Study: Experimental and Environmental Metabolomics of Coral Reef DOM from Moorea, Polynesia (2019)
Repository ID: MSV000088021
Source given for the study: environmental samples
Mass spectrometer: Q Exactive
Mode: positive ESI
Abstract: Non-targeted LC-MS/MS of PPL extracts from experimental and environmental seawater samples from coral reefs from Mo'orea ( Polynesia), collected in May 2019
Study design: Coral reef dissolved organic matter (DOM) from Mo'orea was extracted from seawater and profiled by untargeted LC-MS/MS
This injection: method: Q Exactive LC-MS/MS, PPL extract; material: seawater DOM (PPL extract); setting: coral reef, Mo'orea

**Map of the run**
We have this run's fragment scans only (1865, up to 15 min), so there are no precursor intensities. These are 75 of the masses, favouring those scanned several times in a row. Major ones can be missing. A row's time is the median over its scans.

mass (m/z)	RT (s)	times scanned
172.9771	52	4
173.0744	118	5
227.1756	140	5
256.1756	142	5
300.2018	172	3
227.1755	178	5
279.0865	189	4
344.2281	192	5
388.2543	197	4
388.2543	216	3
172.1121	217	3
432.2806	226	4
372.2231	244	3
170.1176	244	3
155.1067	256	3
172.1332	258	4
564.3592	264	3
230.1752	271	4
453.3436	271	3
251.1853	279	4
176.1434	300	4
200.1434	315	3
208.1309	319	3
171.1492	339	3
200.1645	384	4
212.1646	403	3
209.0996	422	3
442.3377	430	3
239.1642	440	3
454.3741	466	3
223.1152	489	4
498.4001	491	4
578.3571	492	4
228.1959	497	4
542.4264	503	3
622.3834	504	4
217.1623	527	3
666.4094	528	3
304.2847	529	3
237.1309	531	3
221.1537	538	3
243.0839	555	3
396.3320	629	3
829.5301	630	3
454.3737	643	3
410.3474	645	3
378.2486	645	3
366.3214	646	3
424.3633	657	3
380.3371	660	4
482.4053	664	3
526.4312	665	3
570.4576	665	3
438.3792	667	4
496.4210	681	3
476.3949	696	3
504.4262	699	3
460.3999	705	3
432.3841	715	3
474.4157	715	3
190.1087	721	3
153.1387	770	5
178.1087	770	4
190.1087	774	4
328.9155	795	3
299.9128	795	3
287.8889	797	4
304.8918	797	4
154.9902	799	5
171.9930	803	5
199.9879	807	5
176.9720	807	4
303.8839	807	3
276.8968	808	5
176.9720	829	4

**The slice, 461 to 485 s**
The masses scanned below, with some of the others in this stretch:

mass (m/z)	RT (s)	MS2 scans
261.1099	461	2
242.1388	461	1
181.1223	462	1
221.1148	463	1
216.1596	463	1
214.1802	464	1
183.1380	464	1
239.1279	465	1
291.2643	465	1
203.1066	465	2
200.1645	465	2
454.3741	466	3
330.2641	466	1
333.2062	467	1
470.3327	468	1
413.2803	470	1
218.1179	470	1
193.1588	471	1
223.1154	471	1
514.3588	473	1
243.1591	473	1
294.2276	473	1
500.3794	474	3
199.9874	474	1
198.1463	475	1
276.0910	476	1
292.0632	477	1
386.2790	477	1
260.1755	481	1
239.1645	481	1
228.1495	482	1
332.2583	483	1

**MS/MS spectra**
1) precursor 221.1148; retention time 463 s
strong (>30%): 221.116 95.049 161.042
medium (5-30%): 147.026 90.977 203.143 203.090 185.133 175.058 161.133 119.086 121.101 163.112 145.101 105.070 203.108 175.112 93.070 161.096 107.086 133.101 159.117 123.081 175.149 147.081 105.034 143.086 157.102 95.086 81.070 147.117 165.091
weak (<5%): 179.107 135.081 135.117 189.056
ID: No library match. Formula: undetermined. Fragments with one fitting formula: 165.091 C10H13O2+, 135.117 C10H15+, 123.081 C8H11O+, 121.101 C9H13+, 107.086 C8H11+, 95.086 C7H11+, 95.049 C6H7O+, 93.070 C7H9+, 81.070 C6H9+.

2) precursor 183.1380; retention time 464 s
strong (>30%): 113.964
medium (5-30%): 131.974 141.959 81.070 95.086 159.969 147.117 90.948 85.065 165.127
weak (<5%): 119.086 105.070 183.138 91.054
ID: Ion C11H19O2+, likely [M+H]+ of C11H18O2; structure open. Much of the strong signal is not assigned to this ion.

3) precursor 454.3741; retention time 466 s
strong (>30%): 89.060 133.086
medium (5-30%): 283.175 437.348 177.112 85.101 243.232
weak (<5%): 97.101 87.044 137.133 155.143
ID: [M+NH4]+ of C23H48O7; a weak lead is CCCCCCCCCCCOCCOCCOCCOCCOCCOCCO or something close to it. Confidence 0.66.
Annotated peaks: m/z 437.348 C23H49O7+ (NH3 lost) | m/z 283.175 C12H27O7+ (C11H25N lost) | m/z 243.232 C15H31O2+ | m/z 177.112 C8H17O4+ | m/z 133.086 C6H13O3+ | m/z 89.060 C4H9O2+ | m/z 85.101 C6H13+

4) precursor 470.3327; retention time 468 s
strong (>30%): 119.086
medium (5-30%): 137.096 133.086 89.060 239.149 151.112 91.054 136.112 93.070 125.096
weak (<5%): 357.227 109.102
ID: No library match. Candidate ion formulas, none certain: C22H48NO9+, score 0.65. Top candidate: [M+NH4]+ of C22H44O9. If C22H48NO9+: assigned ions: 357.227 C19H33O6+, 239.149 C10H23O6+, 151.112 C10H15O+, 137.096 C9H13O+, 133.086 C6H13O3+, 125.096 C8H13O+, 119.086 C9H11+, 109.102 C8H13+, 93.070 C7H9+, 91.054 C7H7+, 89.060 C4H9O2+.

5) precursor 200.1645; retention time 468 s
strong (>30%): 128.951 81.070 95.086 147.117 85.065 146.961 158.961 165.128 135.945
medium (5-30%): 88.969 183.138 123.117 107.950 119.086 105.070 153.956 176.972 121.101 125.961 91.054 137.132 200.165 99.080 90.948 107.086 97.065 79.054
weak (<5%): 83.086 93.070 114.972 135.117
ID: Comes out with scan 2, and the two masses fit one molecule, C11H18O2, as [M+H]+ there and [M+NH4]+ here. That would make the ion C11H22NO2+.
Annotated peaks: m/z 200.165 C11H22NO2+ (precursor) | m/z 183.138 C11H19O2+ (NH3 lost) | m/z 165.128 C11H17O+ (H2O + NH3 lost) | m/z 147.117 C11H15+ (2 H2O + NH3 lost) | m/z 137.132 C10H17+ (CH5NO2 lost) | m/z 123.117 C9H15+ (C2H7NO2 lost) | m/z 121.101 C9H13+ | m/z 119.086 C9H11+ | m/z 107.086 C8H11+ | m/z 105.070 C8H9+ | m/z 99.080 C6H11O+ (C5H11NO lost) | m/z 97.065 C6H9O+ (C5H13NO lost) | m/z 95.086 C7H11+ (C4H11NO2 lost) | m/z 93.070 C7H9+ | m/z 91.054 C7H7+ | m/z 85.065 C5H9O+ (C6H13NO lost) | m/z 83.086 C6H11+ (C5H11NO2 lost) | m/z 81.070 C6H9+ (C5H13NO2 lost) | m/z 79.054 C6H7+

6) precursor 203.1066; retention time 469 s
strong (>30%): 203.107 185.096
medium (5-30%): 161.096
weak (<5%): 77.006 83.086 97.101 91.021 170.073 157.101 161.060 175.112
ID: Ion formula C13H15O2+; adduct and structure open. Confidence 1.00.
Annotated peaks: m/z 203.107 C13H15O2+ (precursor) | m/z 185.096 C13H13O+ (H2O lost) | m/z 161.096 C11H13O+ (C2H2O lost) | m/z 157.101 C12H13+ (CH2O2 lost) | m/z 83.086 C6H11+ (C7H4O2 lost)

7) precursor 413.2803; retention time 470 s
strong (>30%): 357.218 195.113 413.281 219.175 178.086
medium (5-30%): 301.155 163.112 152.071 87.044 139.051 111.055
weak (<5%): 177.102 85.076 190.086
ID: Ion C25H37N2O3+, likely [M+H]+ of C25H36N2O3; structure open. Confidence 0.96.
Annotated peaks: m/z 413.281 C25H37N2O3+ (precursor) | m/z 357.218 C21H29N2O3+ (C4H8 lost) | m/z 301.155 C17H21N2O3+ (C8H16 lost) | m/z 219.175 C15H23O+ (C10H14N2O2 lost) | m/z 195.113 C10H15N2O2+ | m/z 178.086 C10H12NO2+ | m/z 177.102 C10H13N2O+ | m/z 163.112 C11H15O+ | m/z 152.071 C8H10NO2+ | m/z 139.051 C6H7N2O2+ | m/z 111.055 C5H7N2O+ | m/z 87.044 C4H7O2+ | m/z 85.076 C4H9N2+

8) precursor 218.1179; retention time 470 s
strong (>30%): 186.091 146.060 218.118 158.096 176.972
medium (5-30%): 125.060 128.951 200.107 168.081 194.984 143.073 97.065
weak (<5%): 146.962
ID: Ion C13H16NO2+, likely [M+H]+ of C13H15NO2; structure open. Confidence 0.76.
Annotated peaks: m/z 218.118 C13H16NO2+ (precursor) | m/z 200.107 C13H14NO+ (H2O lost) | m/z 186.091 C12H12NO+ (CH4O lost) | m/z 168.081 C12H10N+ | m/z 158.096 C11H12N+ (C2H4O2 lost) | m/z 146.060 C9H8NO+ (C4H8O lost) | m/z 125.060 C7H9O2+ (C6H7N lost) | m/z 97.065 C6H9O+ (C7H7NO lost)

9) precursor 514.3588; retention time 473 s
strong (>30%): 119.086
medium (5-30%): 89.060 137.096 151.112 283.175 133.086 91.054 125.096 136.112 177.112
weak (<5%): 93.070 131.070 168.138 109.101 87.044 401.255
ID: Ion C24H52NO10+, likely [M+NH4]+ of C24H48O10; structure open. A better scan would help confirm this. Confidence 0.87.
Chance of each structure for C24H48O10 [M+NH4]+: 0.10 CC(O)COC(C)COC(C)COC(C)COC(C)COC(C)COC(C)COC(C)C(=O)O (in silico) | 0.08 CC(O)COC(C)COC(C)COC(C)COC(C)COC(C)COC(C)COCCC(=O)O | 0.04 CC(O)COC(C)COC(C)COC(C)C(=O)OC(C)COC(C)COC(C)COC(C)CO | 0.78 other
Annotated peaks: m/z 283.175 C12H27O7+ | m/z 177.112 C8H17O4+ | m/z 168.138 C10H18NO+ | m/z 151.112 C10H15O+ | m/z 137.096 C9H13O+ | m/z 133.086 C6H13O3+ | m/z 131.070 C6H11O3+ | m/z 125.096 C8H13O+ | m/z 119.086 C9H11+ | m/z 109.101 C8H13+ | m/z 93.070 C7H9+ | m/z 91.054 C7H7+ | m/z 89.060 C4H9O2+

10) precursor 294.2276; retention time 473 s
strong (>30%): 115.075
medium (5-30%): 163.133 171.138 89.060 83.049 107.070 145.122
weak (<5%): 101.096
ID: Ion formula probably C14H32NO5+. Confidence 0.77.
Annotated peaks: m/z 163.133 C8H19O3+ (C6H13NO2 lost) | m/z 145.122 C8H17O2+ (C6H15NO3 lost) | m/z 115.075 C6H11O2+ | m/z 107.070 C4H11O3+ (C10H21NO2 lost) | m/z 89.060 C4H9O2+ | m/z 83.049 C5H7O+

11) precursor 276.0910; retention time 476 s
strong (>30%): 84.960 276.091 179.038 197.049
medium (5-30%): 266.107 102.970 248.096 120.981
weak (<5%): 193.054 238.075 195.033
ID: Probably not a sample metabolite as such: calcium adduct ion, CaC13H18NO3+. Confidence 0.61.

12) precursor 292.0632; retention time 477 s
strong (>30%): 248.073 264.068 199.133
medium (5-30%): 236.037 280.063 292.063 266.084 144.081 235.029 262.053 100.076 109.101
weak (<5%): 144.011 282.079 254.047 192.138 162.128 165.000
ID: Reads as metal adduct ion. Confidence 0.55.

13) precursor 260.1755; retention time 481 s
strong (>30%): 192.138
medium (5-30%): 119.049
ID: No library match. Candidate ion formulas, none certain: C15H22N3O+, score 0.86. If C15H22N3O+: fragment formulas: 192.138 C12H18NO+, 119.049 C8H7O+.

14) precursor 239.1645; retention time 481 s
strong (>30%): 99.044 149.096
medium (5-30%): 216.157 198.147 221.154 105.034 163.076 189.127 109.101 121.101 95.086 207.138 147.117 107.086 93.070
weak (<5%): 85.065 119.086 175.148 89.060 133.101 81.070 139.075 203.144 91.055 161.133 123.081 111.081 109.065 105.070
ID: Ion formula probably C14H23O3+. Confidence 0.89.
Annotated peaks: m/z 221.154 C14H21O2+ (H2O lost) | m/z 207.138 C13H19O2+ (CH4O lost) | m/z 203.144 C14H19O+ (2 H2O lost) | m/z 189.127 C13H17O+ | m/z 175.148 C13H19+ (CH2O2 + H2O lost) | m/z 149.096 C10H13O+ (C4H10O2 lost) | m/z 147.117 C11H15+ (C3H8O3 lost) | m/z 139.075 C8H11O2+ (C6H12O lost) | m/z 133.101 C10H13+ (C4H10O3 lost) | m/z 121.101 C9H13+ (C5H10O3 lost) | m/z 119.086 C9H11+ (C5H12O3 lost) | m/z 109.101 C8H13+ (C6H10O3 lost) | m/z 107.086 C8H11+ (C6H12O3 lost) | m/z 105.034 C7H5O+ | m/z 99.044 C5H7O2+ (C9H16O lost) | m/z 95.086 C7H11+ (C7H12O3 lost) | m/z 93.070 C7H9+ (C7H14O3 lost) | m/z 85.065 C5H9O+ (C9H14O2 lost) | m/z 81.070 C6H9+ (C8H14O3 lost)

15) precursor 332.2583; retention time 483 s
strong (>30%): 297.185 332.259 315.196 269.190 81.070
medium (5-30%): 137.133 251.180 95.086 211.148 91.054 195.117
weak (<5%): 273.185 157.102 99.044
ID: Ion formula probably C21H34NO2+.

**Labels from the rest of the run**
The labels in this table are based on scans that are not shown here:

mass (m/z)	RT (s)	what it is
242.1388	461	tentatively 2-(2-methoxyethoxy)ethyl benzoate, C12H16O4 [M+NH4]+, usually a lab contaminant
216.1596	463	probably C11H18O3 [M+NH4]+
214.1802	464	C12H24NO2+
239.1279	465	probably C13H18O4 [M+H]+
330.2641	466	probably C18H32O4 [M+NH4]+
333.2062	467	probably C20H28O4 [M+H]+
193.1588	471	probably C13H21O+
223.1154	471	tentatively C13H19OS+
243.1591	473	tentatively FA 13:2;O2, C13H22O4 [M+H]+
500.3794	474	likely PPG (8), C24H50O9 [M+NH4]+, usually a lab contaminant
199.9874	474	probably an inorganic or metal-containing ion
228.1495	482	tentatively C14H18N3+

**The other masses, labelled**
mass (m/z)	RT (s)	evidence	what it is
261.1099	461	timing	probably [M+Na]+ of the molecule that gives 239.1279 (C13H18O4)
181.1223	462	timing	probably [M+H-H2O]+ of the molecule that gives 216.1596 (C11H18O3)
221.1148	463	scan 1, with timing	probably [M+Na]+ of the molecule that gives 216.1596 (C11H18O3)
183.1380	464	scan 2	probably C11H18O2 [M+H]+ (the spectrum may be mixed)
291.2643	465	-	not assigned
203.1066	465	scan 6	C13H15O2+
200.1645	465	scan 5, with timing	probably [M+NH4]+ of the molecule that gives 183.1380 (C11H18O2)
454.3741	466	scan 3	tentatively CCCCCCCCCCCOCCOCCOCCOCCOCCOCCO or an isomer, C23H48O7 [M+NH4]+, usually a lab contaminant
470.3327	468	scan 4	not assigned
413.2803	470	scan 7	probably C25H36N2O3 [M+H]+
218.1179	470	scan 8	probably C13H15NO2 [M+H]+
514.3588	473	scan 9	probably C24H48O10 [M+NH4]+
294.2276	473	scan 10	tentatively C14H32NO5+
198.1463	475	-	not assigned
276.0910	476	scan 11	probably a calcium adduct ion
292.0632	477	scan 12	probably a metal adduct ion
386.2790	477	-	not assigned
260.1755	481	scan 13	not assigned
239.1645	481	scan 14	tentatively C14H23O3+
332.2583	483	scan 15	tentatively C21H34NO2+

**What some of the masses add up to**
- At 463 s, 3 masses probably come from one molecule, C11H18O3: 216.1596 [M+NH4]+, 221.1148 [M+Na]+ and 181.1223 [M+H-H2O]+.
- At 464 s, 2 masses probably come from one molecule, C11H18O2: 183.1380 [M+H]+ and 200.1645 [M+NH4]+.
- At 465 s, 2 masses probably come from one molecule, C13H18O4: 239.1279 [M+H]+ and 261.1099 [M+Na]+.